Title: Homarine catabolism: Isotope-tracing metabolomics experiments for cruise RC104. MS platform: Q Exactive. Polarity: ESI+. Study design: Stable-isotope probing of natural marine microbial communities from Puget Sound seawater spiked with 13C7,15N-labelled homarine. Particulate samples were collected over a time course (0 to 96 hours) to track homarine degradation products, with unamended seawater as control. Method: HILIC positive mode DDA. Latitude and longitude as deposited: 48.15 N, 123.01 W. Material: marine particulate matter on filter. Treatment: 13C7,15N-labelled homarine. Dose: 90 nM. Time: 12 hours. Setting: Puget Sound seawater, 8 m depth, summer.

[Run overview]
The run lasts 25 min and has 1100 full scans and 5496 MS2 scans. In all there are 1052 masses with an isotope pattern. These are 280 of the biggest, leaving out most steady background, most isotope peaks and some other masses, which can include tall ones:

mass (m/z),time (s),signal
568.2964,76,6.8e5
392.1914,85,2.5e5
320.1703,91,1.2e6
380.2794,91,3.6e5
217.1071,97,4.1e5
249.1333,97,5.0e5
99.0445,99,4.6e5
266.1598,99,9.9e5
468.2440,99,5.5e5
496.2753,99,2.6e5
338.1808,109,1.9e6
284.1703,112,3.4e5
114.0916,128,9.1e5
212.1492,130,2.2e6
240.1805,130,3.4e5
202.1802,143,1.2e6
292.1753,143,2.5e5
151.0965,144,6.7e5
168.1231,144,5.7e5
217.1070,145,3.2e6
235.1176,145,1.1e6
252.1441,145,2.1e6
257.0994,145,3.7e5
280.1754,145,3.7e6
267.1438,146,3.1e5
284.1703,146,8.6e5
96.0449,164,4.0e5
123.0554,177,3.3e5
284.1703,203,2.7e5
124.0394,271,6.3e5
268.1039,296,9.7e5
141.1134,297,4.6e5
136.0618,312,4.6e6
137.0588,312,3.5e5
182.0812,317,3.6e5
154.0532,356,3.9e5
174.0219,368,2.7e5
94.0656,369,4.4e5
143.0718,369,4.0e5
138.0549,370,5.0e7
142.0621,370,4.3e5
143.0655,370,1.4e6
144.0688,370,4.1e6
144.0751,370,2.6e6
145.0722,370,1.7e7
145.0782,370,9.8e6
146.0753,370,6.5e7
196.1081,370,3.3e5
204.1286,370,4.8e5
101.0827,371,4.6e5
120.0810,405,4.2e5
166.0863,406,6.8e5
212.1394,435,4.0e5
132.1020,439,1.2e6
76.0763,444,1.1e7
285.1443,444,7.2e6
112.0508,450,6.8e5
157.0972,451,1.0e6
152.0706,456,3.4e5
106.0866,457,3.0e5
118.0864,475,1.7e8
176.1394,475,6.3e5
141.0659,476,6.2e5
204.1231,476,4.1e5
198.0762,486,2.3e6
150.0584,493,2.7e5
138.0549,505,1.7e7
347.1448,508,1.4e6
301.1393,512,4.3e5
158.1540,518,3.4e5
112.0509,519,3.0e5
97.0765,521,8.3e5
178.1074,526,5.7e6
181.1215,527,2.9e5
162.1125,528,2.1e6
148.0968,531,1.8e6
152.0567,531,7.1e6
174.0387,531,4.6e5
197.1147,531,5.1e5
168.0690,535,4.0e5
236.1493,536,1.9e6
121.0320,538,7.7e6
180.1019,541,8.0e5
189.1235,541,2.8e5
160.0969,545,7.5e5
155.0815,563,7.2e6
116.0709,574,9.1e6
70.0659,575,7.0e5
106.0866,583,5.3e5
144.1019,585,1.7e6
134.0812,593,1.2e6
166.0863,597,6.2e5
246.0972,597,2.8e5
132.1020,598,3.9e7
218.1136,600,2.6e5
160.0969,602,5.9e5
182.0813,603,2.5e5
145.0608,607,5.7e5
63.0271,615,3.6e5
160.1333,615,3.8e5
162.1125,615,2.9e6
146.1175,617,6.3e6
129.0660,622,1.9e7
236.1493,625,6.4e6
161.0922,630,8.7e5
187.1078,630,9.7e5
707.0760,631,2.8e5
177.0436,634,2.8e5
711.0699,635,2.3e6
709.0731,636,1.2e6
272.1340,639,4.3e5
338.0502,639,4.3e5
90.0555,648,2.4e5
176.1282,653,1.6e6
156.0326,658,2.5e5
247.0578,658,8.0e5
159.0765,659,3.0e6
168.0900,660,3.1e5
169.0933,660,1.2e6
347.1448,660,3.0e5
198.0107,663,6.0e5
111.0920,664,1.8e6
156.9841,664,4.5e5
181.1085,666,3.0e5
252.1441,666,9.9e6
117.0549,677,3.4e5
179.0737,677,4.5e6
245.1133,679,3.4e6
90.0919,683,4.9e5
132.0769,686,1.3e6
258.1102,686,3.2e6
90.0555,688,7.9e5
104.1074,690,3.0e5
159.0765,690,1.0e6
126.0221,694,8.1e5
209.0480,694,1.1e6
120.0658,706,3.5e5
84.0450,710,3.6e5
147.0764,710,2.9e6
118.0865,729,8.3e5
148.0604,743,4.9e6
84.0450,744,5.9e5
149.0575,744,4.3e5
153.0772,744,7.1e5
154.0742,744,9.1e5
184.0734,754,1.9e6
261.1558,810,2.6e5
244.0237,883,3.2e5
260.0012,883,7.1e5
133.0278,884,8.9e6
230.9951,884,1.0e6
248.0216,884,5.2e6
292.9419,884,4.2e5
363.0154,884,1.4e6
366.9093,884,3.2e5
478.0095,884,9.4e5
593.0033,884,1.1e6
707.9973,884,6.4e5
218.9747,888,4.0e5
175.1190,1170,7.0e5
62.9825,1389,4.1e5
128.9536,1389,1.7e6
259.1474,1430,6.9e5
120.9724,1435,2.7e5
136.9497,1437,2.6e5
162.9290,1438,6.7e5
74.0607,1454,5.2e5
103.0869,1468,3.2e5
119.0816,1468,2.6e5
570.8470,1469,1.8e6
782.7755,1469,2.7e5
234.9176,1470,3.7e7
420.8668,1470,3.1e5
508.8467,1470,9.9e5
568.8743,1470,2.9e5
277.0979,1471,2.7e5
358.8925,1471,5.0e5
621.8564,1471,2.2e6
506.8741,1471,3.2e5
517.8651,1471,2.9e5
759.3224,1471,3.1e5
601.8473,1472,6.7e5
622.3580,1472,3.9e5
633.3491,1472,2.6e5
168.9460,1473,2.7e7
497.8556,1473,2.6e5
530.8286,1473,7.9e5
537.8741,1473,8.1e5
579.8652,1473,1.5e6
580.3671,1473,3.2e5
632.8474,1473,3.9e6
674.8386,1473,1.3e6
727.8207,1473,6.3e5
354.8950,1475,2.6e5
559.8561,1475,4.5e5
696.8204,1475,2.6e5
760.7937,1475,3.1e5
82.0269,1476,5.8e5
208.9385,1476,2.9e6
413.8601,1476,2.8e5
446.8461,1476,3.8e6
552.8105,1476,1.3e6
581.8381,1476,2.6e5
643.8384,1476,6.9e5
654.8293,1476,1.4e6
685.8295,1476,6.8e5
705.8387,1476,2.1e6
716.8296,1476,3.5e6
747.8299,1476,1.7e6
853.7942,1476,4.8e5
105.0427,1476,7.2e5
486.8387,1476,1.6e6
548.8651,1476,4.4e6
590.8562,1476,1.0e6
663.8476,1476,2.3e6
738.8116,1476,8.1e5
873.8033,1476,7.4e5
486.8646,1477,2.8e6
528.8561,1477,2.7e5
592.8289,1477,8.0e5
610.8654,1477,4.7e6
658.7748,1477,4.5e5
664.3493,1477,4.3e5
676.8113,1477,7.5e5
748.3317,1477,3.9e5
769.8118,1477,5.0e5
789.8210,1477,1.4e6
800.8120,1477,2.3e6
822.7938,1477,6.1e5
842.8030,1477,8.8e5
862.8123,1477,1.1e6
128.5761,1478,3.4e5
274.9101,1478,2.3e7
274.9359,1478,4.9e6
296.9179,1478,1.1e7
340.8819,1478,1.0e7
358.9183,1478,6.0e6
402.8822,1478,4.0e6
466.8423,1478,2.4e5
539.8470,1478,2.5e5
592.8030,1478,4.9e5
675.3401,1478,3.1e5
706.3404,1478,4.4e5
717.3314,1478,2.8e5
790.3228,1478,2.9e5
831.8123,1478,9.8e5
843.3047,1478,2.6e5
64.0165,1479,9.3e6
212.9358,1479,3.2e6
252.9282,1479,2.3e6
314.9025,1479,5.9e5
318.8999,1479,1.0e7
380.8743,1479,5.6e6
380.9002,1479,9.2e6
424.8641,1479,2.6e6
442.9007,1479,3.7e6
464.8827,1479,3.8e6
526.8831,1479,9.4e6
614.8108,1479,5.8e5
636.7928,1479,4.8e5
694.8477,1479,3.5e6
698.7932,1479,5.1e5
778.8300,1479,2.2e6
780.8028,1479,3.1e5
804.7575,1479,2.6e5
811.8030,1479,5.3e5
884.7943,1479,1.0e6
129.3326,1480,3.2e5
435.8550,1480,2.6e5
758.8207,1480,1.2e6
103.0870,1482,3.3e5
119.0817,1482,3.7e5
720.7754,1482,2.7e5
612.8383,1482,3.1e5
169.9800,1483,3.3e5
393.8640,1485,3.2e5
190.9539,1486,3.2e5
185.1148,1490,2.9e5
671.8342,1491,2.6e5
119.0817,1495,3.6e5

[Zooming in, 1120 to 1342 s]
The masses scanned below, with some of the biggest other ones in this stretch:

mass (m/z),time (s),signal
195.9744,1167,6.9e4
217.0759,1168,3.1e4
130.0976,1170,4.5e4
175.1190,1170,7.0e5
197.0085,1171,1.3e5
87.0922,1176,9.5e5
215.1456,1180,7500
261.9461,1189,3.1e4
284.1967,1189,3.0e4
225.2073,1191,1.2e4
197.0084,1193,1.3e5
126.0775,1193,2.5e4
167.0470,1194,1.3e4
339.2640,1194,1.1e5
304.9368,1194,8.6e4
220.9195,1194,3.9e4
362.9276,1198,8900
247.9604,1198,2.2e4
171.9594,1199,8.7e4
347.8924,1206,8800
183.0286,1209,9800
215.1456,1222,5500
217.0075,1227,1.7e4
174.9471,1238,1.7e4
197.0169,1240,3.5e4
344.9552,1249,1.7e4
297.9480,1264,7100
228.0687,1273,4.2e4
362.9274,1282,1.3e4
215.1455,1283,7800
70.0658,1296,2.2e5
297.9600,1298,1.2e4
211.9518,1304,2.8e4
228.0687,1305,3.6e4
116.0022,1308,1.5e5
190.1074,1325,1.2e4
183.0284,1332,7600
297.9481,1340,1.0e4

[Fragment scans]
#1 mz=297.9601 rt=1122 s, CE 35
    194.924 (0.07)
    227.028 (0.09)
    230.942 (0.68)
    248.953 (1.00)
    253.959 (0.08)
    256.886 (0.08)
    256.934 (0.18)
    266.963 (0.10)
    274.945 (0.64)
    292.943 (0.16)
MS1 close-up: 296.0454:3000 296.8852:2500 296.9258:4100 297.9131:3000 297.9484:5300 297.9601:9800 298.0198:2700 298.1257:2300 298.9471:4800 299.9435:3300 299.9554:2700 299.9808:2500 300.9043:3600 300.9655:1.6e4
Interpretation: Likely inorganic or metal-containing ion. Estimated probability 0.80. The spectrum may be mixed.

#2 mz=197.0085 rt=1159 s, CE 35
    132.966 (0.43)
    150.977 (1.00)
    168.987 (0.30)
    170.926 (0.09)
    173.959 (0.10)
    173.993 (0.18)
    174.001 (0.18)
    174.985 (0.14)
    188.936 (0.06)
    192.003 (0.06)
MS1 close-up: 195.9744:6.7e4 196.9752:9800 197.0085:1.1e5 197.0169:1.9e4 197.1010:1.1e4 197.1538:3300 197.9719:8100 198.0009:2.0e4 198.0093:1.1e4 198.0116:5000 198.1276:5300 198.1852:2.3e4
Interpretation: Likely inorganic or metal-containing ion. Estimated probability 0.80.

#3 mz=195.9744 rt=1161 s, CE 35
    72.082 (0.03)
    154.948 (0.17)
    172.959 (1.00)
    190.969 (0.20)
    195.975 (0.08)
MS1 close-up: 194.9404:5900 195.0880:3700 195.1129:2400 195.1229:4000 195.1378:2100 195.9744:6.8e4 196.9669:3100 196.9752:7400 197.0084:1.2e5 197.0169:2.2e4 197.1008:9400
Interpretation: Likely inorganic or metal-containing ion. Estimated probability 0.80.

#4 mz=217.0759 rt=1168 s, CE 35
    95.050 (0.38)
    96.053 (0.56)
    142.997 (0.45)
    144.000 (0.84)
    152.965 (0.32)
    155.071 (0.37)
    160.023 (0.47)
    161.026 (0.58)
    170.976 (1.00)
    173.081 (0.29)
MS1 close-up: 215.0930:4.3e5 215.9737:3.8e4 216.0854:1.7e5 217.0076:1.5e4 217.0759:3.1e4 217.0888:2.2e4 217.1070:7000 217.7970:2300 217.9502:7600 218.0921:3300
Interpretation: By mass alone: 155.071 C8H11O3+, 95.050 C6H7O+. The spectrum may be mixed.

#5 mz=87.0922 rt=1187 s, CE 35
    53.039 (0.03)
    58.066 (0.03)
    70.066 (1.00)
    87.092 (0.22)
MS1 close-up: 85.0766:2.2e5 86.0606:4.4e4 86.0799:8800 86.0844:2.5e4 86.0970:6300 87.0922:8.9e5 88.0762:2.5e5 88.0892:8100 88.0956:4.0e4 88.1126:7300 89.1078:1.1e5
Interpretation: Likely formula C4H10N2 ([M+H]+, ion C4H11N2+). Estimated probability 0.85.
Peak assignments: 87.092 = C4H11N2+ precursor | 70.066 = C4H8N+ loss of NH3
Candidates for C4H10N2 [M+H]+, with the chance of each: 2-methylprop-1-ene-1,1-diamine, CC(C)=C(N)N, p=0.11 | 1-imino-2-methylpropan-2-amine, CC(C)(N)C=N, p=0.04 | but-3-ene-1,1-diamine, C=CCC(N)N, p=0.04 | 2-(methylideneamino)propan-2-amine, C=NC(C)(C)N, p=0.04 | pyrrolidin-3-amine, NC1CCNC1, p=0.03 | other, p=0.74

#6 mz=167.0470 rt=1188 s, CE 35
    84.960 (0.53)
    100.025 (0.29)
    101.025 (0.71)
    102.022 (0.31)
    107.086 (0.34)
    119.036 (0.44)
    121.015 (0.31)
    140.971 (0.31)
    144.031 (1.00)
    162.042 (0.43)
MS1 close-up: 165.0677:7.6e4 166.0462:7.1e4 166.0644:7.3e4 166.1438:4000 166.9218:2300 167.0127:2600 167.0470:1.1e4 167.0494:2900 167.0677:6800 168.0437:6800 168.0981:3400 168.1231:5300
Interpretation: No annotation. The spectrum may be mixed.

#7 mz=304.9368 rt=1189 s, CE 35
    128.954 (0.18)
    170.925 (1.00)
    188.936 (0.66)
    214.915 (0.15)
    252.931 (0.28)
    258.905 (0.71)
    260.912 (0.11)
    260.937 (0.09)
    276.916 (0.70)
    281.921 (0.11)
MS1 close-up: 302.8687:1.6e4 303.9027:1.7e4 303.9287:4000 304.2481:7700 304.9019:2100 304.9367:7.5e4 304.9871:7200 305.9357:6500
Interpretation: Likely inorganic or metal-containing ion. Estimated probability 0.80.

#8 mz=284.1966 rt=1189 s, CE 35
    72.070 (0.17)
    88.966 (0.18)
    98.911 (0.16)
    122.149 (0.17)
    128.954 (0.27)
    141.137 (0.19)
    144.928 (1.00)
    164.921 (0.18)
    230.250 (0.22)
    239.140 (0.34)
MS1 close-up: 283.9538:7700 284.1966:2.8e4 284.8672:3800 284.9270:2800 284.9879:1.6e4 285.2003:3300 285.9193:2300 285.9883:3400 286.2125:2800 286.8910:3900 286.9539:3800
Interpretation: Likely inorganic or metal-containing ion. This scan alone may not settle the call. Estimated probability 0.78.

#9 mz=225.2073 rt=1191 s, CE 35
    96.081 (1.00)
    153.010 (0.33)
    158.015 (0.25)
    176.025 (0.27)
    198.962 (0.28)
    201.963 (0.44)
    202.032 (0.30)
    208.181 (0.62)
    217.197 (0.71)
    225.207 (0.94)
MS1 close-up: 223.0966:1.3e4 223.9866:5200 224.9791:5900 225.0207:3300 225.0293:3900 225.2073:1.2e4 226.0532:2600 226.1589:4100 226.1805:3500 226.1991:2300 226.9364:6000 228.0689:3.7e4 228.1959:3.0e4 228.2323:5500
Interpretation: Best ion formula, uncertain: C12H25N4+. The call may need more than this one scan. Some main peaks are unassigned, so the spectrum may be mixed. The spectrum may be mixed.

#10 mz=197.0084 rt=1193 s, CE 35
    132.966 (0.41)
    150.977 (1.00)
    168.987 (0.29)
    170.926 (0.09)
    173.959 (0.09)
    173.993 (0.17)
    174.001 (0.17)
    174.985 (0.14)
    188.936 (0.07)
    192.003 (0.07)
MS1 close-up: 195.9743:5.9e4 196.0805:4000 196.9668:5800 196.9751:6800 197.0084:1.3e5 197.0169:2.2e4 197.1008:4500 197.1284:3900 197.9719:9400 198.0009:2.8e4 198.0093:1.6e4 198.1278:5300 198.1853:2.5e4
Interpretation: Likely inorganic or metal-containing ion. Estimated probability 0.80.

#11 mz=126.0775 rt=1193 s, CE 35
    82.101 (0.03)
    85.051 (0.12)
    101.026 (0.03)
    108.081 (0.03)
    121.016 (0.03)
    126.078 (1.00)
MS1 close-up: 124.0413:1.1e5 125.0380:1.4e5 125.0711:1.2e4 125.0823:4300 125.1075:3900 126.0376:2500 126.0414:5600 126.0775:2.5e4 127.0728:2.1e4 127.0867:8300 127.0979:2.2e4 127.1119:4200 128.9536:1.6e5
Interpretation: Ion formula C4H8N5+; adduct and structure open.

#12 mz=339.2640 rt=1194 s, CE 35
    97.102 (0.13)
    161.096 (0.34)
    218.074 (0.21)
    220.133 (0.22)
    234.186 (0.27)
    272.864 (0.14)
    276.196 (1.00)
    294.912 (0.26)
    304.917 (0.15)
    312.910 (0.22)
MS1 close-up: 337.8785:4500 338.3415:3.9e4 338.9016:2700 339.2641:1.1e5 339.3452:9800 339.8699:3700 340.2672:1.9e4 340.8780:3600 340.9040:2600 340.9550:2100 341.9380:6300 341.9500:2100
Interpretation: Best ion formula, uncertain: C19H35N2O3+. This scan alone may not settle the call. Estimated probability 0.77.
Peak assignments: 276.196 = C17H26NO2+ | 234.186 = C15H24NO+ loss of C4H11NO2 | 161.096 = C11H13O+ | 97.102 = C7H13+

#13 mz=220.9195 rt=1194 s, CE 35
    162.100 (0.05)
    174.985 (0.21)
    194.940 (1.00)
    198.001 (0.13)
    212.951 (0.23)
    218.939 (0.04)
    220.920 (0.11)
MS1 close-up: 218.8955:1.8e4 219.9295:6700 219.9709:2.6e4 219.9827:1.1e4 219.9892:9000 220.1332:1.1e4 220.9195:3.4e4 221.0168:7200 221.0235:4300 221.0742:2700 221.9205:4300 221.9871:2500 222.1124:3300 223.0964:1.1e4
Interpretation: Likely inorganic or metal-containing ion. Estimated probability 0.80.

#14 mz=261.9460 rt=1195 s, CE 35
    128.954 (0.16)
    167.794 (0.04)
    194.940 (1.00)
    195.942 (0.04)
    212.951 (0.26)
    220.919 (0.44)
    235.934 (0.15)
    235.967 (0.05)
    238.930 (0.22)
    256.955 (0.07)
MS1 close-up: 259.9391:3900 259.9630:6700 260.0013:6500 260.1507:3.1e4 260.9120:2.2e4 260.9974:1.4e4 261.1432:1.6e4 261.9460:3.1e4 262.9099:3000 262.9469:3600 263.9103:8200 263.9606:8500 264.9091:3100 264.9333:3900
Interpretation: Likely inorganic or metal-containing ion. Estimated probability 0.80.

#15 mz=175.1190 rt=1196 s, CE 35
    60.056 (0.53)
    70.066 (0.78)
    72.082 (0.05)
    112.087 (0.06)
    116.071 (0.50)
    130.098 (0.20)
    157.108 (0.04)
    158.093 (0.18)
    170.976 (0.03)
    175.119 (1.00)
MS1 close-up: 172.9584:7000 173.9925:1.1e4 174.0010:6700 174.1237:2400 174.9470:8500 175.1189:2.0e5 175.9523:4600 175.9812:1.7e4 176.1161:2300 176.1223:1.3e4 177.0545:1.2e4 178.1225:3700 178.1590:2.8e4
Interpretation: [M+H]+ of C6H14N4O2; best candidate, uncertain: Arginine, NC(N)=NCCCC(N)C(=O)O. Estimated probability 0.70.
Peak assignments: 175.119 = C6H15N4O2+ precursor | 158.093 = C6H12N3O2+ loss of NH3 | 157.108 = C6H13N4O+ loss of H2O | 130.098 = C5H12N3O+ loss of CH3NO | 116.071 = C5H10NO2+ loss of CH5N3 | 112.087 = C5H10N3+ loss of CH5NO2 | 72.082 = C4H10N+ loss of C2H5N3O2 | 70.066 = C4H8N+ loss of C2H7N3O2
Candidates for C6H14N4O2 [M+H]+, with the chance of each: Arginine, NC(N)=NCCCC(N)C(=O)O, p=0.70 | other, p=0.30

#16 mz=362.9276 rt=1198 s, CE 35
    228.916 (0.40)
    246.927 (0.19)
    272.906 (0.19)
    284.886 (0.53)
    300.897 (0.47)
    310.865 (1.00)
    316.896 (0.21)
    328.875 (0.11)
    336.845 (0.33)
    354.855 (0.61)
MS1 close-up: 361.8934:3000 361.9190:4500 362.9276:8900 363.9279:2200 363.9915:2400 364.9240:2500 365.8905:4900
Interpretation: Likely salt cluster ion. Estimated probability 0.80.

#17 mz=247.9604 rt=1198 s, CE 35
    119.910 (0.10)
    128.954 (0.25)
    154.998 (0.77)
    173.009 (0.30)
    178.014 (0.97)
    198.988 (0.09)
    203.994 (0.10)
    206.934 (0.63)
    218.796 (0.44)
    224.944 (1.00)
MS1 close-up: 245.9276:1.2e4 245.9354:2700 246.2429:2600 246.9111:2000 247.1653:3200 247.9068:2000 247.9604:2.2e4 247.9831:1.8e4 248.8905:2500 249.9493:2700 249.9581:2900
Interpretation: Likely inorganic or metal-containing ion. Estimated probability 0.80.

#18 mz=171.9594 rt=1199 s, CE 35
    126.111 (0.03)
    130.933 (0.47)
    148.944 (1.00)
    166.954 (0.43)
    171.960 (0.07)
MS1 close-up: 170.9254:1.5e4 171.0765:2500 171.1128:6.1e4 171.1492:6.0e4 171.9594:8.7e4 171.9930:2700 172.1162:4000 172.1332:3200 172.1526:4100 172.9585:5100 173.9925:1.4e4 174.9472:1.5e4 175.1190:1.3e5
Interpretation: Likely inorganic or metal-containing ion. Estimated probability 0.80.

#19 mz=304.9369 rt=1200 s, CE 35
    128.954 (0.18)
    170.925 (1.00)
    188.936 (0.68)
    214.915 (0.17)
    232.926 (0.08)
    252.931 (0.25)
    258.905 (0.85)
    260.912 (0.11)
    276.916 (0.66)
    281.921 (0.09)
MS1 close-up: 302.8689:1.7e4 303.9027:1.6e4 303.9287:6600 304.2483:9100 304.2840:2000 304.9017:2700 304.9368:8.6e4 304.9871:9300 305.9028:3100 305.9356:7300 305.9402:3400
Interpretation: Likely inorganic or metal-containing ion. Estimated probability 0.80.

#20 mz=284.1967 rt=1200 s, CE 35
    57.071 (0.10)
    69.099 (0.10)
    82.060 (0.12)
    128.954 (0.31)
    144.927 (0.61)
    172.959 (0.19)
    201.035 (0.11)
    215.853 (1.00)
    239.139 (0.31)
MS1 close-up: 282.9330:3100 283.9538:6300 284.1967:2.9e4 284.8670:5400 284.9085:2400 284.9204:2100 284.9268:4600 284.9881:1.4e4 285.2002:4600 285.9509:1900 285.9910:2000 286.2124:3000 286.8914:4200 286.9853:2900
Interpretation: Likely inorganic or metal-containing ion. This scan alone may not settle the call. Estimated probability 0.78.

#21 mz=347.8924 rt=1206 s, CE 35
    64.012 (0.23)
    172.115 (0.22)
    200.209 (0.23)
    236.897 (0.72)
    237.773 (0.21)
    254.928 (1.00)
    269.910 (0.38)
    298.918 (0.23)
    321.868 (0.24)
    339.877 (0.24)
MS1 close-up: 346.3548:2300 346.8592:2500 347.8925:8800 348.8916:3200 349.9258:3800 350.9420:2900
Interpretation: Likely inorganic or metal-containing ion. Estimated probability 0.65.

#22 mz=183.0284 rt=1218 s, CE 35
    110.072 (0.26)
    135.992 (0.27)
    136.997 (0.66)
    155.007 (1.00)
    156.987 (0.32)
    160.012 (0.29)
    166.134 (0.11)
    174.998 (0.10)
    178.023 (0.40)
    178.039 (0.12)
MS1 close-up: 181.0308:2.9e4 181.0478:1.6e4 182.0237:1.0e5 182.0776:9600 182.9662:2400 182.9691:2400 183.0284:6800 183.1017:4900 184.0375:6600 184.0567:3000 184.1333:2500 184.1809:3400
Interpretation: Not annotated. The spectrum may be mixed.

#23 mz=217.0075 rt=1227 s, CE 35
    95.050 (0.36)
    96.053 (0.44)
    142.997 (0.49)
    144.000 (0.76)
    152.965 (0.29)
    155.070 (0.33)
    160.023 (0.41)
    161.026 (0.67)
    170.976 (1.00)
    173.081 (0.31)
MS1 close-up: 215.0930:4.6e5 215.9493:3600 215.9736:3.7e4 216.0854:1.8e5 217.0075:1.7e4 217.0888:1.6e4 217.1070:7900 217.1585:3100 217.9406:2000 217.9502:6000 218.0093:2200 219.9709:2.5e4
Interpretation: No annotation. The spectrum may be mixed.

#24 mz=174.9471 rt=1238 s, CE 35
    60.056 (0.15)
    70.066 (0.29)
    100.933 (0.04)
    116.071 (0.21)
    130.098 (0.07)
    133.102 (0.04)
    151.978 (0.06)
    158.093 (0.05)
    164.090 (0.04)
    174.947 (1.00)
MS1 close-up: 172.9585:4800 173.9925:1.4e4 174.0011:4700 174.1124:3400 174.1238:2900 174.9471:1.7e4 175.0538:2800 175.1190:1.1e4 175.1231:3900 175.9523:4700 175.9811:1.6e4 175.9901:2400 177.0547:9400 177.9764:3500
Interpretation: No confident match or formula. The spectrum may be mixed.

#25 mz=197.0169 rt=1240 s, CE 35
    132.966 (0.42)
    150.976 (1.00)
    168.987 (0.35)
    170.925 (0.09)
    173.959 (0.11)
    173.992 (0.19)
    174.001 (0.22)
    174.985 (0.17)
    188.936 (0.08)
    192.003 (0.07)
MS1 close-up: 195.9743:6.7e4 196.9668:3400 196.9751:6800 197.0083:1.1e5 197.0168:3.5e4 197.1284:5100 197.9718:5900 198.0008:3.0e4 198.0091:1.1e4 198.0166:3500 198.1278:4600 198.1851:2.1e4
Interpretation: Likely inorganic or metal-containing ion. Estimated probability 0.80. The spectrum may be mixed.

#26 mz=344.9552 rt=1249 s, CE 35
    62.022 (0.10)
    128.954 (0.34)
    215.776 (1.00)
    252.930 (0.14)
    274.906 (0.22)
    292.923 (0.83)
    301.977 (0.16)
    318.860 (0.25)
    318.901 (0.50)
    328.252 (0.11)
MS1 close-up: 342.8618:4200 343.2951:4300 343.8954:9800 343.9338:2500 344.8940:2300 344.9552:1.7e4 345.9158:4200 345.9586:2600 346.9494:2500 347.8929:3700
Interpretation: Likely inorganic or metal-containing ion. Estimated probability 0.80.

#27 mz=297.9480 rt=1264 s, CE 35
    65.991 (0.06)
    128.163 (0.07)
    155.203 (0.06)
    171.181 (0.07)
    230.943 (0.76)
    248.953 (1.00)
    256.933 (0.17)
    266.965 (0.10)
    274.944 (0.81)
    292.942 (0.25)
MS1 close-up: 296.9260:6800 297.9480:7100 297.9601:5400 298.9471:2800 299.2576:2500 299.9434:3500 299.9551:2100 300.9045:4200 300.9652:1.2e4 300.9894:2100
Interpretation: Likely inorganic or metal-containing ion. Estimated probability 0.80.

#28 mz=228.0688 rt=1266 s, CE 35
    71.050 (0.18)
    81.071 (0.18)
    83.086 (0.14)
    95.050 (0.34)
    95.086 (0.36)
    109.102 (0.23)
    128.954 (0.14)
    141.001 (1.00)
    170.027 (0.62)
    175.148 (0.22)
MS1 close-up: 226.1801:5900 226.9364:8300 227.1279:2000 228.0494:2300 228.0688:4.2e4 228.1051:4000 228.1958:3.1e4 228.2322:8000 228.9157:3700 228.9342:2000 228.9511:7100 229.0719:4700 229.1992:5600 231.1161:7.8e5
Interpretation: Likely formula C10H13NO3S ([M+H]+, ion C10H14NO3S+). Estimated probability 0.91. Class: Benzene and substituted derivatives.
Peak assignments: 170.027 = C7H8NO2S+ loss of C3H6O | 141.001 = C6H5O2S+ loss of C4H9NO | 109.102 = C8H13+ loss of C2HNO3S | 95.086 = C7H11+ loss of C3H3NO3S | 95.050 = C6H7O+ loss of C4H7NO2S | 83.086 = C6H11+ loss of C4H3NO3S | 81.071 = C6H9+ loss of C4H5NO3S | 71.050 = C4H7O+ loss of C6H7NO2S
Candidates for C10H13NO3S [M+H]+, with the chance of each: N-(3-oxobutyl)benzenesulfonamide, CC(=O)CCNS(=O)(=O)c1ccccc1, p=0.16 | other, p=0.84

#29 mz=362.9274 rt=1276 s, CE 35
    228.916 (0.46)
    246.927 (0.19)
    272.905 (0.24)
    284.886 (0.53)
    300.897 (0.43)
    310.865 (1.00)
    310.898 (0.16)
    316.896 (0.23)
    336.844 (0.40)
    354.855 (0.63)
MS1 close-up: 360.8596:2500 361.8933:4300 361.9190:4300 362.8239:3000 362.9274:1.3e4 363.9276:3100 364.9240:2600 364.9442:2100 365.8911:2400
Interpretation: Likely salt cluster ion. Estimated probability 0.80.

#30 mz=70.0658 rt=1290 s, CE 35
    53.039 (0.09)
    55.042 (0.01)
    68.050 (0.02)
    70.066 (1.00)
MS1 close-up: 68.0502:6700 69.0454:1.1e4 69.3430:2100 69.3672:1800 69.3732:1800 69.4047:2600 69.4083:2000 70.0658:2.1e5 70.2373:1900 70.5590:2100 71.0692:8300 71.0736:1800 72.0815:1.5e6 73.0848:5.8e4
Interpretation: Best ion formula, uncertain: C4H8N+. Estimated probability 0.63.
Peak assignments: 70.066 = C4H8N+ precursor | 53.039 = C4H5+ loss of NH3

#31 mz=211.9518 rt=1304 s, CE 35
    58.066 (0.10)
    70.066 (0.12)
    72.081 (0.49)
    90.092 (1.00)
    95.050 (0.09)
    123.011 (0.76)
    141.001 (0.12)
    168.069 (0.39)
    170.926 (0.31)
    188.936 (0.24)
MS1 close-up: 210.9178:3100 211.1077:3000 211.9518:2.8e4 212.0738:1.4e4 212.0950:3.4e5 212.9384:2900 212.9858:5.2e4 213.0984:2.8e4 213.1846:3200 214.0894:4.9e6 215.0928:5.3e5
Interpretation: Unassigned. The spectrum may be mixed.

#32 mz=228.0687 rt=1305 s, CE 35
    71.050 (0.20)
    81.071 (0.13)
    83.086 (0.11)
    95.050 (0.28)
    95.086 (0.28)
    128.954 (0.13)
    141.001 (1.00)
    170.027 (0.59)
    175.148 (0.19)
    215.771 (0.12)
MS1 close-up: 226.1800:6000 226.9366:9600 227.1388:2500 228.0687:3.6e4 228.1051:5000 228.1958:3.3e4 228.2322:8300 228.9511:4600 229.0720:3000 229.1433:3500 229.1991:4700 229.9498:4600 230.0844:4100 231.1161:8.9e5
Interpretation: Likely formula C10H13NO3S ([M+H]+, ion C10H14NO3S+). Estimated probability 0.92.
Peak assignments: 170.027 = C7H8NO2S+ loss of C3H6O | 141.001 = C6H5O2S+ loss of C4H9NO | 95.086 = C7H11+ loss of C3H3NO3S | 95.050 = C6H7O+ loss of C4H7NO2S | 83.086 = C6H11+ loss of C4H3NO3S | 81.071 = C6H9+ loss of C4H5NO3S | 71.050 = C4H7O+ loss of C6H7NO2S
Candidates for C10H13NO3S [M+H]+, with the chance of each: N-(3-oxobutyl)benzenesulfonamide, CC(=O)CCNS(=O)(=O)c1ccccc1, p=0.16 | other, p=0.84

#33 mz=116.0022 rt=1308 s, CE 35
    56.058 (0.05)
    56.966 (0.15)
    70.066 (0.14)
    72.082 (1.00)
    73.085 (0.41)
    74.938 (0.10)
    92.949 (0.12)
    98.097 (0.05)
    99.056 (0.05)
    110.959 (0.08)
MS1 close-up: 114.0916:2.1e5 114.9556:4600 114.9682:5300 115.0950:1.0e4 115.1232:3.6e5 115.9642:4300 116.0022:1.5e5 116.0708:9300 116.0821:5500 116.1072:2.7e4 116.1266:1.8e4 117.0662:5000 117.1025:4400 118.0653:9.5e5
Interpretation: Not annotated.

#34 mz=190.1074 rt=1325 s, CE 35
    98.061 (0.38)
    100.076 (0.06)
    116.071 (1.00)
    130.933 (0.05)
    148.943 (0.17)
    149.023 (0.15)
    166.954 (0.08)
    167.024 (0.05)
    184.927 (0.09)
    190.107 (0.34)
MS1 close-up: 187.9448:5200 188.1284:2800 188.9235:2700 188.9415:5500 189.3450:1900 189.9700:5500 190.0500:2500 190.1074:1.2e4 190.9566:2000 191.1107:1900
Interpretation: Best ion formula, uncertain: C8H16NO4+. The call may need more than this one scan. Estimated probability 0.84.
Peak assignments: 190.107 = C8H16NO4+ precursor | 116.071 = C5H10NO2+ loss of C3H6O2 | 100.076 = C5H10NO+ loss of C3H6O3 | 98.061 = C5H8NO+ loss of C3H8O3

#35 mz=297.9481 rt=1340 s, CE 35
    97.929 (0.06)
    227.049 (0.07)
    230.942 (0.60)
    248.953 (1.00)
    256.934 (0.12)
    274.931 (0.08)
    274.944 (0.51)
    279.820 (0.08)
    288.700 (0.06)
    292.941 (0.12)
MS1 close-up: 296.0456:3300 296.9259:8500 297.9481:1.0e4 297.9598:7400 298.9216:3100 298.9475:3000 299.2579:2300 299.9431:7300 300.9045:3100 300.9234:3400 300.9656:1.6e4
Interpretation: Likely inorganic or metal-containing ion. Estimated probability 0.80.

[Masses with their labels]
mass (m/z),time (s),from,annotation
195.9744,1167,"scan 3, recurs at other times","probably an inorganic or metal-containing ion (perhaps background, or a peak's tail)"
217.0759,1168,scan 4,unknown
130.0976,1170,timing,probably an in-source fragment of the molecule that gives 175.1190 (tentatively Arginine)
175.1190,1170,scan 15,"tentatively Arginine, C6H14N4O2 [M+H]+"
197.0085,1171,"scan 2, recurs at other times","probably an inorganic or metal-containing ion (perhaps background, or a peak's tail)"
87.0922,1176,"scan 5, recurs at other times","probably C4H10N2 [M+H]+ (perhaps background, or a peak's tail)"
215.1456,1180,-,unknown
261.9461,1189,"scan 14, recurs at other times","probably an inorganic or metal-containing ion (perhaps background, or a peak's tail)"
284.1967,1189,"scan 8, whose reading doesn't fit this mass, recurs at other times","unknown (perhaps background, or a peak's tail)"
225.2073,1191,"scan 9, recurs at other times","tentatively C12H25N4+ (the spectrum may be mixed) (perhaps background, or a peak's tail)"
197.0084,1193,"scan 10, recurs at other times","probably an inorganic or metal-containing ion (perhaps background, or a peak's tail)"
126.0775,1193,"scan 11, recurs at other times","probably C4H8N5+ (perhaps background, or a peak's tail)"
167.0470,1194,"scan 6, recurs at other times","unknown (perhaps background, or a peak's tail)"
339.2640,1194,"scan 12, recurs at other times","tentatively C19H35N2O3+ (perhaps background, or a peak's tail)"
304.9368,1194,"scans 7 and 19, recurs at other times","probably an inorganic or metal-containing ion (perhaps background, or a peak's tail)"
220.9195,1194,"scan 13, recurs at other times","probably an inorganic or metal-containing ion (perhaps background, or a peak's tail)"
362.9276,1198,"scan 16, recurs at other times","probably a salt cluster ion (perhaps background, or a peak's tail)"
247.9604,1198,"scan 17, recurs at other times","probably an inorganic or metal-containing ion (perhaps background, or a peak's tail)"
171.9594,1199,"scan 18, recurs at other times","probably an inorganic or metal-containing ion (perhaps background, or a peak's tail)"
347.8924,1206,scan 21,probably an inorganic or metal-containing ion
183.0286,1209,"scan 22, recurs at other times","unknown (perhaps background, or a peak's tail)"
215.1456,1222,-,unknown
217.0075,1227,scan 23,unknown
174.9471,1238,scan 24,unknown
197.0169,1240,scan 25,probably an inorganic or metal-containing ion
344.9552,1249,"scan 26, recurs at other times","probably an inorganic or metal-containing ion (perhaps background, or a peak's tail)"
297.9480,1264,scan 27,probably an inorganic or metal-containing ion
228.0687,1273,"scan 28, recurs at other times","probably C10H13NO3S [M+H]+ (perhaps background, or a peak's tail)"
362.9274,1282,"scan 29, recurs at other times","probably a salt cluster ion (perhaps background, or a peak's tail)"
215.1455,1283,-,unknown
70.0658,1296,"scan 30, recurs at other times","tentatively C4H8N+ (perhaps background, or a peak's tail)"
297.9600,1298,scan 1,probably an inorganic or metal-containing ion
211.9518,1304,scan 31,unknown
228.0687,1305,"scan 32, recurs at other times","probably C10H13NO3S [M+H]+ (perhaps background, or a peak's tail)"
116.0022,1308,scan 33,unknown
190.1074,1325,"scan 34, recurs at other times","tentatively C8H16NO4+ (perhaps background, or a peak's tail)"
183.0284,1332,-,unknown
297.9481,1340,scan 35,probably an inorganic or metal-containing ion

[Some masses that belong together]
- At 1170 s, 2 masses probably come from one molecule, tentatively Arginine (C6H14N4O2): 175.1190 [M+H]+ and 130.0976 fragment.